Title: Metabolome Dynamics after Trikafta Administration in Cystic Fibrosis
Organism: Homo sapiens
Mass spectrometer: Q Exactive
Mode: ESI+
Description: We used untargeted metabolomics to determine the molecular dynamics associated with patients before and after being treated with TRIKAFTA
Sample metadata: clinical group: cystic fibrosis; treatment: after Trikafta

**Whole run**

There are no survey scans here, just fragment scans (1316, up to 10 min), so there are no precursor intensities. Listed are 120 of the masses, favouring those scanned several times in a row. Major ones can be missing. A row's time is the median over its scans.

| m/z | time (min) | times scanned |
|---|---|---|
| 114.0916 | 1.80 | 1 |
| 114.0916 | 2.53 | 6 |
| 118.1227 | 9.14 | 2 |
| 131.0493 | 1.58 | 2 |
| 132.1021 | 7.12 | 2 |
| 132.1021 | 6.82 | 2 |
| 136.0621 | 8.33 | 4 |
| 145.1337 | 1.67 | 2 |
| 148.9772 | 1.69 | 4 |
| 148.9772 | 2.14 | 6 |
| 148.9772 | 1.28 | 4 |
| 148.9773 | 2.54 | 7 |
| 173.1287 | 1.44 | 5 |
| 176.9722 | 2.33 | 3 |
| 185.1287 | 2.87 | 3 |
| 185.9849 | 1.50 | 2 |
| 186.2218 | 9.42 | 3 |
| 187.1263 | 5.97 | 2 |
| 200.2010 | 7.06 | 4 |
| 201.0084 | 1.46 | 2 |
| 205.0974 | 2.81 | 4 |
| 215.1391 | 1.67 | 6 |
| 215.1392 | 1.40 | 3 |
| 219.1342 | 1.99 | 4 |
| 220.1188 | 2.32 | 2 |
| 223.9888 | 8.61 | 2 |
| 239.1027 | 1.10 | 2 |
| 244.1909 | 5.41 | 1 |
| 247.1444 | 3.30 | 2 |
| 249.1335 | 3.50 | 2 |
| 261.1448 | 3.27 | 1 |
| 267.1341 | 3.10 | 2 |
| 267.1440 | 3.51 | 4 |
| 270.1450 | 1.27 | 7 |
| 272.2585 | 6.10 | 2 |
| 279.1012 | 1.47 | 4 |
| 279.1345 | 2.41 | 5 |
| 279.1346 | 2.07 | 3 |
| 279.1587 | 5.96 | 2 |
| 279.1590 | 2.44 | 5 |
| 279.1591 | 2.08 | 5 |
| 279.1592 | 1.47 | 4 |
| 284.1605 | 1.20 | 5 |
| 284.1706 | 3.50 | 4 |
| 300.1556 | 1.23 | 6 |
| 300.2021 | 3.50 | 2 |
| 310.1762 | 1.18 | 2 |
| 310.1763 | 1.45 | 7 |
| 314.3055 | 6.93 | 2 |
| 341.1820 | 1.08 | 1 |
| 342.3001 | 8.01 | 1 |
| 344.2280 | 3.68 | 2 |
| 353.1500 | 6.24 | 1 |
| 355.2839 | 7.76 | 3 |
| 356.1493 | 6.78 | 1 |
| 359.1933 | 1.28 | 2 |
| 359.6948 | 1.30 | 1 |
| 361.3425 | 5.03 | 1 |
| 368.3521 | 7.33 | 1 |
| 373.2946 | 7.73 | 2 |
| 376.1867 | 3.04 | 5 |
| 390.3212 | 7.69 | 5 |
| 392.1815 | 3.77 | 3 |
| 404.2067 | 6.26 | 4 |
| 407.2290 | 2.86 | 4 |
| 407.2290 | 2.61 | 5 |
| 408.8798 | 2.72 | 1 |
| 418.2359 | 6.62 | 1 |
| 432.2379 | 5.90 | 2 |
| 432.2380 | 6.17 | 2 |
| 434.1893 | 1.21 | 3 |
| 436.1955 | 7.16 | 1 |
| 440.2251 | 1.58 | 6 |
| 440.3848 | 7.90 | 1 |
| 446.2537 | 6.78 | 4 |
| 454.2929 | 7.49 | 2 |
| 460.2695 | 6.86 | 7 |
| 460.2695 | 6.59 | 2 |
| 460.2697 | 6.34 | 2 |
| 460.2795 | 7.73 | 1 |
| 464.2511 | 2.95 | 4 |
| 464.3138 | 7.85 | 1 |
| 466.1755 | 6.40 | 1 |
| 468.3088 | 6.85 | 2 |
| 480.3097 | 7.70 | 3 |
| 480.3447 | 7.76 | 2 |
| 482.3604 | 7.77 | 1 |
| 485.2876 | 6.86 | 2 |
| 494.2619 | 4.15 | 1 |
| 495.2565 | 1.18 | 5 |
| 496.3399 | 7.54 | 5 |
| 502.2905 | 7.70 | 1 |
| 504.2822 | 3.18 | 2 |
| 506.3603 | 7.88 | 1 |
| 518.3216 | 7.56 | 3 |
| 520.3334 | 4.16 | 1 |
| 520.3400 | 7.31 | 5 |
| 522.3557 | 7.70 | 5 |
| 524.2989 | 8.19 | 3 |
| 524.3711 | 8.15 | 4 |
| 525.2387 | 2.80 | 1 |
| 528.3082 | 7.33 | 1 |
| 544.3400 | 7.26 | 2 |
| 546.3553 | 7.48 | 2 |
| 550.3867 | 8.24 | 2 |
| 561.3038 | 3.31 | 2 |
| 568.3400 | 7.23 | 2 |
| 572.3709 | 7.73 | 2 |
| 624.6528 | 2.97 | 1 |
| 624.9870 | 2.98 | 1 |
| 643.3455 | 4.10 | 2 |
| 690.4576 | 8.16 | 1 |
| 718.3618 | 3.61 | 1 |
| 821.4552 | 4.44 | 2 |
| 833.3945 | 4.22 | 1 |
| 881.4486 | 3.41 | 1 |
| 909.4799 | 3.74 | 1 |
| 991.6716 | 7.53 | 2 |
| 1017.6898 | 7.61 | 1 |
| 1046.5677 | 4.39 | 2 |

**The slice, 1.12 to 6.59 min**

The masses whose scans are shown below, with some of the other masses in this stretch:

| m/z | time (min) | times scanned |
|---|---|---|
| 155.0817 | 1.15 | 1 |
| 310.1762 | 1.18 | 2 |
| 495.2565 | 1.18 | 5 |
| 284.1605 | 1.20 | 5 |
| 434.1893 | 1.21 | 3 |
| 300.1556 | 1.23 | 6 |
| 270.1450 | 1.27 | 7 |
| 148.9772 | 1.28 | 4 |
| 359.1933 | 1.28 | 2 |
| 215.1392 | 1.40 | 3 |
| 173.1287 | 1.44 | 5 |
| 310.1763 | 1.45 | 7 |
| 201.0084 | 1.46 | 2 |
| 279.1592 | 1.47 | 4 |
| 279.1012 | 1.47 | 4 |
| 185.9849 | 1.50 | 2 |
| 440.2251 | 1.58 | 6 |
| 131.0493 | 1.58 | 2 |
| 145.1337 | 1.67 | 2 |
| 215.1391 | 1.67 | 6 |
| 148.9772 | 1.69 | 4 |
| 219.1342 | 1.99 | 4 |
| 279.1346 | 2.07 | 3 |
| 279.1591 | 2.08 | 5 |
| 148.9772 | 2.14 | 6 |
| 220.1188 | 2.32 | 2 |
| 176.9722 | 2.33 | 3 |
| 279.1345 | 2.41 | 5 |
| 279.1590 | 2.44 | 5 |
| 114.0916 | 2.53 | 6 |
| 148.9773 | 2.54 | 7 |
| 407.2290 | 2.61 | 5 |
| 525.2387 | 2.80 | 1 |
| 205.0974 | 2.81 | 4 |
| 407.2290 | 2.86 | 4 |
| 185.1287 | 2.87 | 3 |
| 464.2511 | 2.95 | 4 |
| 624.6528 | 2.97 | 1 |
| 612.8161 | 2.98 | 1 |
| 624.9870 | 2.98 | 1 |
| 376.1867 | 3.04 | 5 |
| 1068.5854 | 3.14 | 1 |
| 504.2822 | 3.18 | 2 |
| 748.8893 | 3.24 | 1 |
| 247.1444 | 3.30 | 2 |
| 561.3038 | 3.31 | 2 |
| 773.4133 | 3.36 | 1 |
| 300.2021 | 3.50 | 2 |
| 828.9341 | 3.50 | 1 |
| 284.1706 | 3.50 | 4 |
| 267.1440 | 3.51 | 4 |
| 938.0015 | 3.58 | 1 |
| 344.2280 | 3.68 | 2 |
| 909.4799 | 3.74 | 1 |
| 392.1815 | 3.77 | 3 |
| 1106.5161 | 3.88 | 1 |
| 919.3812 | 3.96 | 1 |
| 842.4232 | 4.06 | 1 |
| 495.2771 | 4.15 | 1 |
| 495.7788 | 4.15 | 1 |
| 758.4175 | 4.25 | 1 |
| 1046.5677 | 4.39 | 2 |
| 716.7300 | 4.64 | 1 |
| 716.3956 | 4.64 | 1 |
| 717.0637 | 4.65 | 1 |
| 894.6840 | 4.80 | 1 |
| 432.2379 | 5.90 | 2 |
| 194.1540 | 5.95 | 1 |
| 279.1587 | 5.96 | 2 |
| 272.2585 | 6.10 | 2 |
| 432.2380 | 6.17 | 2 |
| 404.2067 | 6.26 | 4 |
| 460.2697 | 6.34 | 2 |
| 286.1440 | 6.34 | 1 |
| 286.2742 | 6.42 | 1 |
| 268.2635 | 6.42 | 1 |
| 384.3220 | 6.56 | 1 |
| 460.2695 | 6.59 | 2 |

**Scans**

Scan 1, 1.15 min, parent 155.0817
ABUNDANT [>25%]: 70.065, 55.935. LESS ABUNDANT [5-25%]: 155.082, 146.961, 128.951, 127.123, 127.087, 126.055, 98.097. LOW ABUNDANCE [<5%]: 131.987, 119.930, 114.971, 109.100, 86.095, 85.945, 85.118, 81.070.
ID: Ion formula C7H11N2O2+; adduct and structure open.
Assigned peaks:
- 155.082: C7H11N2O2+ (precursor)
- 127.087: C6H11N2O+ (CO lost)
- 126.055: C6H8NO2+ (CH3N lost)
- 70.065: C4H8N+ (C3H3NO2 lost)

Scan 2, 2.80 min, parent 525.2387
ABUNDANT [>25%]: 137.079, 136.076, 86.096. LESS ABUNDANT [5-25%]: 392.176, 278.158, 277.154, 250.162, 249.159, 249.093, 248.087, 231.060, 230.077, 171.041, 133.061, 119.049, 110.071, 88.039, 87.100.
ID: [M+H]+ of C23H33N5O9; a weak lead is CC(C)CC(NC(=O)C(N)Cc1ccc(O)cc1)C(=O)NC(CC(=O)O)C(=O)NC(CC(N)=O)C(=O)O or something close to it. Likely class: Polypeptides. The selected precursor is its M+1 isotope peak.

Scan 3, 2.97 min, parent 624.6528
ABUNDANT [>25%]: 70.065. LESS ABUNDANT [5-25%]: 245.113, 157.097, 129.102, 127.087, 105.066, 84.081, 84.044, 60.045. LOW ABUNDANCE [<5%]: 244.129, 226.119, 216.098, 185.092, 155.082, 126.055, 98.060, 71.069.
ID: Small ions: 157.097 C7H13N2O2+, 129.102 C6H13N2O+, 127.087 C6H11N2O+, 105.066 C3H9N2O2+, 84.081 C5H10N+, 84.044 C4H6NO+, 70.065 C4H8N+, 60.045 C2H6NO+.

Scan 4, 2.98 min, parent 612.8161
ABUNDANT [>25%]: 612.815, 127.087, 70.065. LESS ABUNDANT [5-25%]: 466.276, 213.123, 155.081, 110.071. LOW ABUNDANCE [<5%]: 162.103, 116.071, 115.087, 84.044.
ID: Small ions: 155.081 C7H11N2O2+, 127.087 C6H11N2O+, 110.071 C5H8N3+, 70.065 C4H8N+.

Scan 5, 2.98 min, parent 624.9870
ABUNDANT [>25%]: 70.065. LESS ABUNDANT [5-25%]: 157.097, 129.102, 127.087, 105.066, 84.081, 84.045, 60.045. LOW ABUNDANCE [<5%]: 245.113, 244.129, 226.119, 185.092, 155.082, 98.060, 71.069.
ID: Small ions: 157.097 C7H13N2O2+, 129.102 C6H13N2O+, 127.087 C6H11N2O+, 105.066 C3H9N2O2+, 84.081 C5H10N+, 84.045 C4H6NO+, 70.065 C4H8N+, 60.045 C2H6NO+.

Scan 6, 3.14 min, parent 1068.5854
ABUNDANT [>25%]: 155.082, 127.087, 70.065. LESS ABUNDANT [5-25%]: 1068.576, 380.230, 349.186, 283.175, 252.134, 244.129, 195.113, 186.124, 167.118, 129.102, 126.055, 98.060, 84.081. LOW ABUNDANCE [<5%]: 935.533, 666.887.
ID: Small ions: 167.118 C9H15N2O+, 155.082 C7H11N2O2+, 129.102 C6H13N2O+, 127.087 C6H11N2O+, 126.055 C6H8NO2+, 98.060 C5H8NO+, 84.081 C5H10N+, 70.065 C4H8N+.

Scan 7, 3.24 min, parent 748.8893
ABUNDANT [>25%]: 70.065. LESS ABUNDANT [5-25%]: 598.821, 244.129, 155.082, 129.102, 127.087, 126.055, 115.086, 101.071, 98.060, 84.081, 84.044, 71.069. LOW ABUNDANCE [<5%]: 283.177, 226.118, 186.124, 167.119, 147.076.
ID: Small ions: 155.082 C7H11N2O2+, 129.102 C6H13N2O+, 127.087 C6H11N2O+, 126.055 C6H8NO2+, 115.086 C5H11N2O+, 101.071 C4H9N2O+, 98.060 C5H8NO+, 84.081 C5H10N+, 84.044 C4H6NO+, 70.065 C4H8N+.

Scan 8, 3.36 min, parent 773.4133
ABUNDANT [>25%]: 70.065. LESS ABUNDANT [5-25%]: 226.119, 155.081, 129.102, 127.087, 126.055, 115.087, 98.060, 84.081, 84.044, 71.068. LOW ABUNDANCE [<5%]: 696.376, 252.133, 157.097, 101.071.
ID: Small ions: 155.081 C7H11N2O2+, 129.102 C6H13N2O+, 127.087 C6H11N2O+, 126.055 C6H8NO2+, 115.087 C5H11N2O+, 98.060 C5H8NO+, 84.081 C5H10N+, 84.044 C4H6NO+, 70.065 C4H8N+.

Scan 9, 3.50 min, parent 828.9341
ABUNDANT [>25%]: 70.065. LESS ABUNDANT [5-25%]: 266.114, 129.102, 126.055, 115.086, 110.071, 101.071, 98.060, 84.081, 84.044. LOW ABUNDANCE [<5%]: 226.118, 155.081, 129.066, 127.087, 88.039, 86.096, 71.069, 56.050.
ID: Small ions: 129.102 C6H13N2O+, 126.055 C6H8NO2+, 115.086 C5H11N2O+, 110.071 C5H8N3+, 101.071 C4H9N2O+, 98.060 C5H8NO+, 84.081 C5H10N+, 84.044 C4H6NO+, 70.065 C4H8N+.

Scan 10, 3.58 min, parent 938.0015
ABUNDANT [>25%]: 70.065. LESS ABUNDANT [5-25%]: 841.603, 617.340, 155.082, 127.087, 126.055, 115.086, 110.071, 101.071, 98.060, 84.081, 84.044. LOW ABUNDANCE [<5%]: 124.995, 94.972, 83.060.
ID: Small ions: 155.082 C7H11N2O2+, 127.087 C6H11N2O+, 126.055 C6H8NO2+, 115.086 C5H11N2O+, 110.071 C5H8N3+, 101.071 C4H9N2O+, 98.060 C5H8NO+, 84.081 C5H10N+, 84.044 C4H6NO+, 70.065 C4H8N+.

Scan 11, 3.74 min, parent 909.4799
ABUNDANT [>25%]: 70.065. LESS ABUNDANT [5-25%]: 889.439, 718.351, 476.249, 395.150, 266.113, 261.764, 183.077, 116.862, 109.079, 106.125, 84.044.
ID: Small ions: 84.044 C4H6NO+, 70.065 C4H8N+.

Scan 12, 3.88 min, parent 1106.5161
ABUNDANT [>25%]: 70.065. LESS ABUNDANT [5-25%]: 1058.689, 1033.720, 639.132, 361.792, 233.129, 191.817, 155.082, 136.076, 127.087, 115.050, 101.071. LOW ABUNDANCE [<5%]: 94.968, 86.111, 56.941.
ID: Small ions: 136.076 C8H10NO+, 127.087 C6H11N2O+, 115.050 C4H7N2O2+, 101.071 C4H9N2O+, 70.065 C4H8N+.

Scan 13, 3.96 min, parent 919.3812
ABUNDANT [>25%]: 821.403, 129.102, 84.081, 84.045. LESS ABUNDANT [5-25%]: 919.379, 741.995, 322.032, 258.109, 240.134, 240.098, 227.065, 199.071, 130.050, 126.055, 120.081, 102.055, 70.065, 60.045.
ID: Mass differences fit H3PO4 to 821.403. Small ions: 130.050 C5H8NO3+, 129.102 C6H13N2O+, 126.055 C6H8NO2+, 120.081 C8H10N+, 102.055 C4H8NO2+, 84.081 C5H10N+, 84.045 C4H6NO+, 70.065 C4H8N+, 60.045 C2H6NO+.

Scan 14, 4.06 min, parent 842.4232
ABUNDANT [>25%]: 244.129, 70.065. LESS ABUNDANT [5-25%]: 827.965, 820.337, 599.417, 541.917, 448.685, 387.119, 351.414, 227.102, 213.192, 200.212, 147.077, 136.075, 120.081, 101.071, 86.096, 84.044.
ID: Small ions: 147.077 C5H11N2O3+, 136.075 C8H10NO+, 120.081 C8H10N+, 101.071 C4H9N2O+, 86.096 C5H12N+, 84.044 C4H6NO+, 70.065 C4H8N+.

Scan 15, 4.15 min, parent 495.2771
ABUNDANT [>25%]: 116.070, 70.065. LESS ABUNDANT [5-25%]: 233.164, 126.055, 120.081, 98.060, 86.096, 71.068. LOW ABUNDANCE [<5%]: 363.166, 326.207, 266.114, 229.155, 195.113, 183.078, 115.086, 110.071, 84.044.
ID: Small ions: 126.055 C6H8NO2+, 120.081 C8H10N+, 116.070 C5H10NO2+, 98.060 C5H8NO+, 86.096 C5H12N+, 70.065 C4H8N+.

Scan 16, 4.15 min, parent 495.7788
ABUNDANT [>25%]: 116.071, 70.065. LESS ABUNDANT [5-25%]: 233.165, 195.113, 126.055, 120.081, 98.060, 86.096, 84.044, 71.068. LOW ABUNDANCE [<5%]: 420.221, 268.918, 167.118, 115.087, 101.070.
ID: Small ions: 126.055 C6H8NO2+, 120.081 C8H10N+, 116.071 C5H10NO2+, 98.060 C5H8NO+, 86.096 C5H12N+, 84.044 C4H6NO+, 70.065 C4H8N+.

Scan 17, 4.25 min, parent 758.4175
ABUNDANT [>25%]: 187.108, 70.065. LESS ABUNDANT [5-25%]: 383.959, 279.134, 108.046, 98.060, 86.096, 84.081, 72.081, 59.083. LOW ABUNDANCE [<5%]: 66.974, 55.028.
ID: Small ions: 98.060 C5H8NO+, 86.096 C5H12N+, 84.081 C5H10N+, 72.081 C4H10N+, 70.065 C4H8N+.

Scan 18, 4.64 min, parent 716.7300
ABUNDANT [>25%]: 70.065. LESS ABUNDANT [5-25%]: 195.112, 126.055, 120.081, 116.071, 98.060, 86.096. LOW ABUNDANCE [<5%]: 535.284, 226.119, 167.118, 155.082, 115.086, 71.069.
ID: Tentative formulas, best first: C48H94NO2+, score 0.30. Small ions: 126.055 C6H8NO2+, 120.081 C8H10N+, 116.071 C5H10NO2+, 98.060 C5H8NO+, 86.096 C5H12N+, 70.065 C4H8N+.

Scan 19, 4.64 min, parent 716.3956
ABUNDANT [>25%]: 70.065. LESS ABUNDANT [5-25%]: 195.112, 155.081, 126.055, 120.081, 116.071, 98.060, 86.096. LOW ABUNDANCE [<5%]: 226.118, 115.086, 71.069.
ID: Small ions: 126.055 C6H8NO2+, 120.081 C8H10N+, 116.071 C5H10NO2+, 98.060 C5H8NO+, 86.096 C5H12N+, 70.065 C4H8N+.

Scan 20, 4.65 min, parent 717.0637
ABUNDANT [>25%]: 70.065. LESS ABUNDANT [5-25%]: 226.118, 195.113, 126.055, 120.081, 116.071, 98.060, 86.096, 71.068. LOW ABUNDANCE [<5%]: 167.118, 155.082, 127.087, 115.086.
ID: Small ions: 126.055 C6H8NO2+, 120.081 C8H10N+, 116.071 C5H10NO2+, 98.060 C5H8NO+, 86.096 C5H12N+, 70.065 C4H8N+.

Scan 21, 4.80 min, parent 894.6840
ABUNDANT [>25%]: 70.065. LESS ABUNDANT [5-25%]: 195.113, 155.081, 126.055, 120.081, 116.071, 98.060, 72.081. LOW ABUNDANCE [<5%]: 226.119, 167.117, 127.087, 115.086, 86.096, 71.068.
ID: Small ions: 155.081 C7H11N2O2+, 126.055 C6H8NO2+, 120.081 C8H10N+, 116.071 C5H10NO2+, 98.060 C5H8NO+, 72.081 C4H10N+, 70.065 C4H8N+.

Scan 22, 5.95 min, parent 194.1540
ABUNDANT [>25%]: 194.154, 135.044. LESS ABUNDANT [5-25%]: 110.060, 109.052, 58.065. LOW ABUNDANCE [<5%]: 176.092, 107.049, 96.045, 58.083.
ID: Ion formula probably C12H20NO+.
Chance of each structure for C12H19NO [M+H]+:
- 5-heptyl-1H-pyrrole-2-carbaldehyde, CCCCCCCc1ccc(C=O)[nH]1 (in silico), p=5%
- 1-heptylpyrrole-2-carbaldehyde, CCCCCCCn1cccc1C=O, p=5%
- none of these, p=90%
Assigned peaks:
- 194.154: C12H20NO+ (precursor)
- 110.060: C6H8NO+ (C6H12 lost)
- 109.052: C6H7NO+•
- 107.049: C7H7O+ (C5H13N lost)
- 96.045: C5H6NO+ (C7H14 lost)
- 58.065: C3H8N+

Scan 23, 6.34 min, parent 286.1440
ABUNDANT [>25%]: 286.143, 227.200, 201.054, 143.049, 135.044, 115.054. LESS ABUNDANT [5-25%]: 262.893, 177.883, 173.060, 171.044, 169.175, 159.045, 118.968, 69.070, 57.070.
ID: Ion formula C17H20NO3+; adduct and structure open. Likely class: Benzodioxoles.
Assigned peaks:
- 286.143: C17H20NO3+ (precursor)
- 201.054: C12H9O3+ (C5H11N lost)
- 173.060: C11H9O2+
- 171.044: C11H7O2+
- 159.045: C10H7O2+
- 143.049: C10H7O+
- 135.044: C8H7O2+
- 115.054: C9H7+
- 69.070: C5H9+
- 57.070: C4H9+

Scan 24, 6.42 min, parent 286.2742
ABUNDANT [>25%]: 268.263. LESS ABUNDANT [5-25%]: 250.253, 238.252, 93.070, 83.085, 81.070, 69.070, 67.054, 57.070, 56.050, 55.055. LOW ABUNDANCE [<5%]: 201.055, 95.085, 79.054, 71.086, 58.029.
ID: C17H36NO2+; most likely C17H35NO2 as [M+H]+. No structure assigned. Likely class: Organooxygen compounds.
Assigned peaks:
- 268.263: C17H34NO+ (H2O lost)
- 250.253: C17H32N+ (2 H2O lost)
- 238.252: C16H32N+ (CH4O2 lost)
- 95.085: C7H11+
- 93.070: C7H9+
- 83.085: C6H11+
- 81.070: C6H9+
- 79.054: C6H7+
- 71.086: C5H11+
- 69.070: C5H9+
- 67.054: C5H7+
- 57.070: C4H9+
- 56.050: C3H6N+
- 55.055: C4H7+

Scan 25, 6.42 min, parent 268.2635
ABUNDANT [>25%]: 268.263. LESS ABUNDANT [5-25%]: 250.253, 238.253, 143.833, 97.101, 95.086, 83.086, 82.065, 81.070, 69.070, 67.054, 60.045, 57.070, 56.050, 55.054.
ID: Comes out with scan 24, and together they fit one molecule, C17H35NO2, as [M+H]+ there and [M+H-H2O]+ here. So this ion is probably C17H34NO+.
Assigned peaks:
- 268.263: C17H34NO+ (precursor)
- 250.253: C17H32N+ (H2O lost)
- 238.253: C16H32N+ (CH2O lost)
- 97.101: C7H13+
- 95.086: C7H11+
- 83.086: C6H11+
- 82.065: C5H8N+
- 81.070: C6H9+
- 69.070: C5H9+
- 67.054: C5H7+
- 60.045: C2H6NO+
- 57.070: C4H9+
- 56.050: C3H6N+
- 55.054: C4H7+

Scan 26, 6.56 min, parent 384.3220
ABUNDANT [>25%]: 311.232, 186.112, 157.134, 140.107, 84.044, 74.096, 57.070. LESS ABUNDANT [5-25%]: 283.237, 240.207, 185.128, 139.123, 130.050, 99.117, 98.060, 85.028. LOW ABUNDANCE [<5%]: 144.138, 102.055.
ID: C21H42N3O3+; most likely C21H41N3O3 as [M+H]+. No structure assigned.
Chance of each structure for C21H41N3O3 [M+H]+:
- N,N'-dibutyl-2-(2-ethylhexanoylamino)pentanediamide, CCCCNC(=O)CCC(NC(=O)C(CC)CCCC)C(=O)NCCCC, p=39%
- N,N'-dibutyl-2-(octanoylamino)pentanediamide, CCCCCCCC(=O)NC(CCC(=O)NCCCC)C(=O)NCCCC, p=23%
- N'-butyl-2-(dodecanoylamino)pentanediamide, CCCCCCCCCCCC(=O)NC(CCC(=O)NCCCC)C(N)=O, p=4%
- none of these, p=34%
Assigned peaks:
- 311.232: C17H31N2O3+ (C4H11N lost)
- 283.237: C16H31N2O2+
- 240.207: C13H26N3O+
- 186.112: C9H16NO3+
- 185.128: C9H17N2O2+
- 157.134: C8H17N2O+
- 140.107: C8H14NO+
- 139.123: C8H15N2+
- 130.050: C5H8NO3+
- 99.117: C7H15+
- 98.060: C5H8NO+
- 85.028: C4H5O2+
- 84.044: C4H6NO+
- 74.096: C4H12N+
- 57.070: C4H9+

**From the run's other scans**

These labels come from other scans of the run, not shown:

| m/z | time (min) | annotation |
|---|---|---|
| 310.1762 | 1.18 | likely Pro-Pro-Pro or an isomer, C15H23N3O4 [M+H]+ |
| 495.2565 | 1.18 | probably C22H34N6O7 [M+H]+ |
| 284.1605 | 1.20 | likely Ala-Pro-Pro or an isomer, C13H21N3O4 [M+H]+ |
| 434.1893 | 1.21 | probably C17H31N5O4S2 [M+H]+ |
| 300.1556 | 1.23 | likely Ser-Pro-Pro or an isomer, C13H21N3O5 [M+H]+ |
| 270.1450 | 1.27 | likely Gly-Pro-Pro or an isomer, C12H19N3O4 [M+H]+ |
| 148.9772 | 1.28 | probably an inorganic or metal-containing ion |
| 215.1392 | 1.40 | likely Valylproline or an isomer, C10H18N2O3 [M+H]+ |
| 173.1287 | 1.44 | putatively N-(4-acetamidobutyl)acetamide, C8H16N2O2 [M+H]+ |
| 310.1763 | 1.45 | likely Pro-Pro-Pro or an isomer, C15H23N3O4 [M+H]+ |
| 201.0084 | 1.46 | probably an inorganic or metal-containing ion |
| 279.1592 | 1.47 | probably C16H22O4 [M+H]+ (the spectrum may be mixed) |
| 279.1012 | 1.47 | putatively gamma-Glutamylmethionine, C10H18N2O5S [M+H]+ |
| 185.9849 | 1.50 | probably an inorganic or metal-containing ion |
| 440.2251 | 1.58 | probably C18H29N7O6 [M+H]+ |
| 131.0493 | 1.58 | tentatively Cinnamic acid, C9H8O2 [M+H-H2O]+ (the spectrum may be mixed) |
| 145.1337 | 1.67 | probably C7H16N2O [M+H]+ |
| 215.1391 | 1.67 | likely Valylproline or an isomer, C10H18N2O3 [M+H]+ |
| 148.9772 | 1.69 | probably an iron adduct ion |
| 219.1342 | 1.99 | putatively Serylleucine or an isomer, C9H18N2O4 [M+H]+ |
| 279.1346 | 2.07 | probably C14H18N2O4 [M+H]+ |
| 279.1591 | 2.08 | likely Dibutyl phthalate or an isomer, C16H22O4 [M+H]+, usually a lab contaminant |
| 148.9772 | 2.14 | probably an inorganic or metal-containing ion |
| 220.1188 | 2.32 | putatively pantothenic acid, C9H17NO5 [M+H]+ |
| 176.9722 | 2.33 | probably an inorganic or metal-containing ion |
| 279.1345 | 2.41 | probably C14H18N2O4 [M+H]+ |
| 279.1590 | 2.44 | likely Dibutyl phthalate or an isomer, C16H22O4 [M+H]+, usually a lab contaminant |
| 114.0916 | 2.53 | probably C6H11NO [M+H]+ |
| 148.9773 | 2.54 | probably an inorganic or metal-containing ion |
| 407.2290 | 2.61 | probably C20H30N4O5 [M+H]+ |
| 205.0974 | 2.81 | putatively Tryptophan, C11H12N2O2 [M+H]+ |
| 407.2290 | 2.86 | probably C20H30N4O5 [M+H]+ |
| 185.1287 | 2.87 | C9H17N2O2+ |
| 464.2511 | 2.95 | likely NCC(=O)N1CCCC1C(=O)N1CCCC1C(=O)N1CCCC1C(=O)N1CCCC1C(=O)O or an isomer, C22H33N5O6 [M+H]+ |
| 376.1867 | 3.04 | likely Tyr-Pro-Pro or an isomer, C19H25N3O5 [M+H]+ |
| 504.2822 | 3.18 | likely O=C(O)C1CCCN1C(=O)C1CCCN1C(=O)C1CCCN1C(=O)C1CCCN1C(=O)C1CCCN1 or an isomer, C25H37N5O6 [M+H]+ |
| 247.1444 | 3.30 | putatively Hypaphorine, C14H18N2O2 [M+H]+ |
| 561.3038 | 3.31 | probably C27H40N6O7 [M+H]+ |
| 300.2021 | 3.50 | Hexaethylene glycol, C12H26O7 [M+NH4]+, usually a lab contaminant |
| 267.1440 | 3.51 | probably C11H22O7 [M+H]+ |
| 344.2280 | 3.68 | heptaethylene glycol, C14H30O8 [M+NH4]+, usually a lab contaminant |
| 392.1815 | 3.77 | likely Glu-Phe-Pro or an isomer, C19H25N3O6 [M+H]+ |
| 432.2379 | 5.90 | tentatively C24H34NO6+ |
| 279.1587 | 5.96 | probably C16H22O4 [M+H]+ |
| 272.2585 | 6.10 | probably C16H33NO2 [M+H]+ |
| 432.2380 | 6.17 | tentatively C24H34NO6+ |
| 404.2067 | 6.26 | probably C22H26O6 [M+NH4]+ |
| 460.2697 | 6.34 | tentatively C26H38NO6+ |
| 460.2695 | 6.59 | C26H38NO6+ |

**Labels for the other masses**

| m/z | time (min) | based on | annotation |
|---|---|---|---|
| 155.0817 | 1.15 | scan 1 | C7H11N2O2+ |
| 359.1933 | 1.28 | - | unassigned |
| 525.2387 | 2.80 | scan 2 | perhaps an isotope peak of C23H34N5O9+ |
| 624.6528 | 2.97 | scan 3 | unassigned |
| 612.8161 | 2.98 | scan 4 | unassigned |
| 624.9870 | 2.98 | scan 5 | unassigned |
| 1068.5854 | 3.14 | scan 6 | unassigned |
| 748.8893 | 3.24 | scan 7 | unassigned |
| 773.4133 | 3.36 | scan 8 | unassigned |
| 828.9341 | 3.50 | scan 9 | unassigned |
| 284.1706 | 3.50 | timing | probably [M+NH4]+ of the molecule that gives 267.1440 (C11H22O7) |
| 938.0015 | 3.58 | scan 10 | unassigned |
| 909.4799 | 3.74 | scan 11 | unassigned |
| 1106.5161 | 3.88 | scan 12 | unassigned |
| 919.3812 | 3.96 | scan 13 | unassigned |
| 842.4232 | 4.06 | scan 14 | unassigned |
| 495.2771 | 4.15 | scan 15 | unassigned |
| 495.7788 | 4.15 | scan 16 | unassigned |
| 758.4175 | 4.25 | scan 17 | unassigned |
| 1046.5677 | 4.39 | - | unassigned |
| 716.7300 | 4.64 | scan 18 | unassigned |
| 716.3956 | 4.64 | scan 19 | unassigned |
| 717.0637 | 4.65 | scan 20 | unassigned |
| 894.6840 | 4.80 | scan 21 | unassigned |
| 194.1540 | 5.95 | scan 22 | tentatively C12H20NO+ |
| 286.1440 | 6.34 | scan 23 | C17H20NO3+ |
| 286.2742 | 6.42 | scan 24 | probably C17H35NO2 [M+H]+ |
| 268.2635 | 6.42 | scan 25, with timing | probably [M+H-H2O]+ of the molecule that gives 286.2742 (C17H35NO2) |
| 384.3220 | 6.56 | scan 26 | probably C21H41N3O3 [M+H]+ |

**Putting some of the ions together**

- At 3.51 min, 2 masses probably come from one molecule, C11H22O7: 267.1440 [M+H]+ and 284.1706 [M+NH4]+.
- At 6.42 min, 2 masses probably come from one molecule, C17H35NO2: 286.2742 [M+H]+ and 268.2635 [M+H-H2O]+.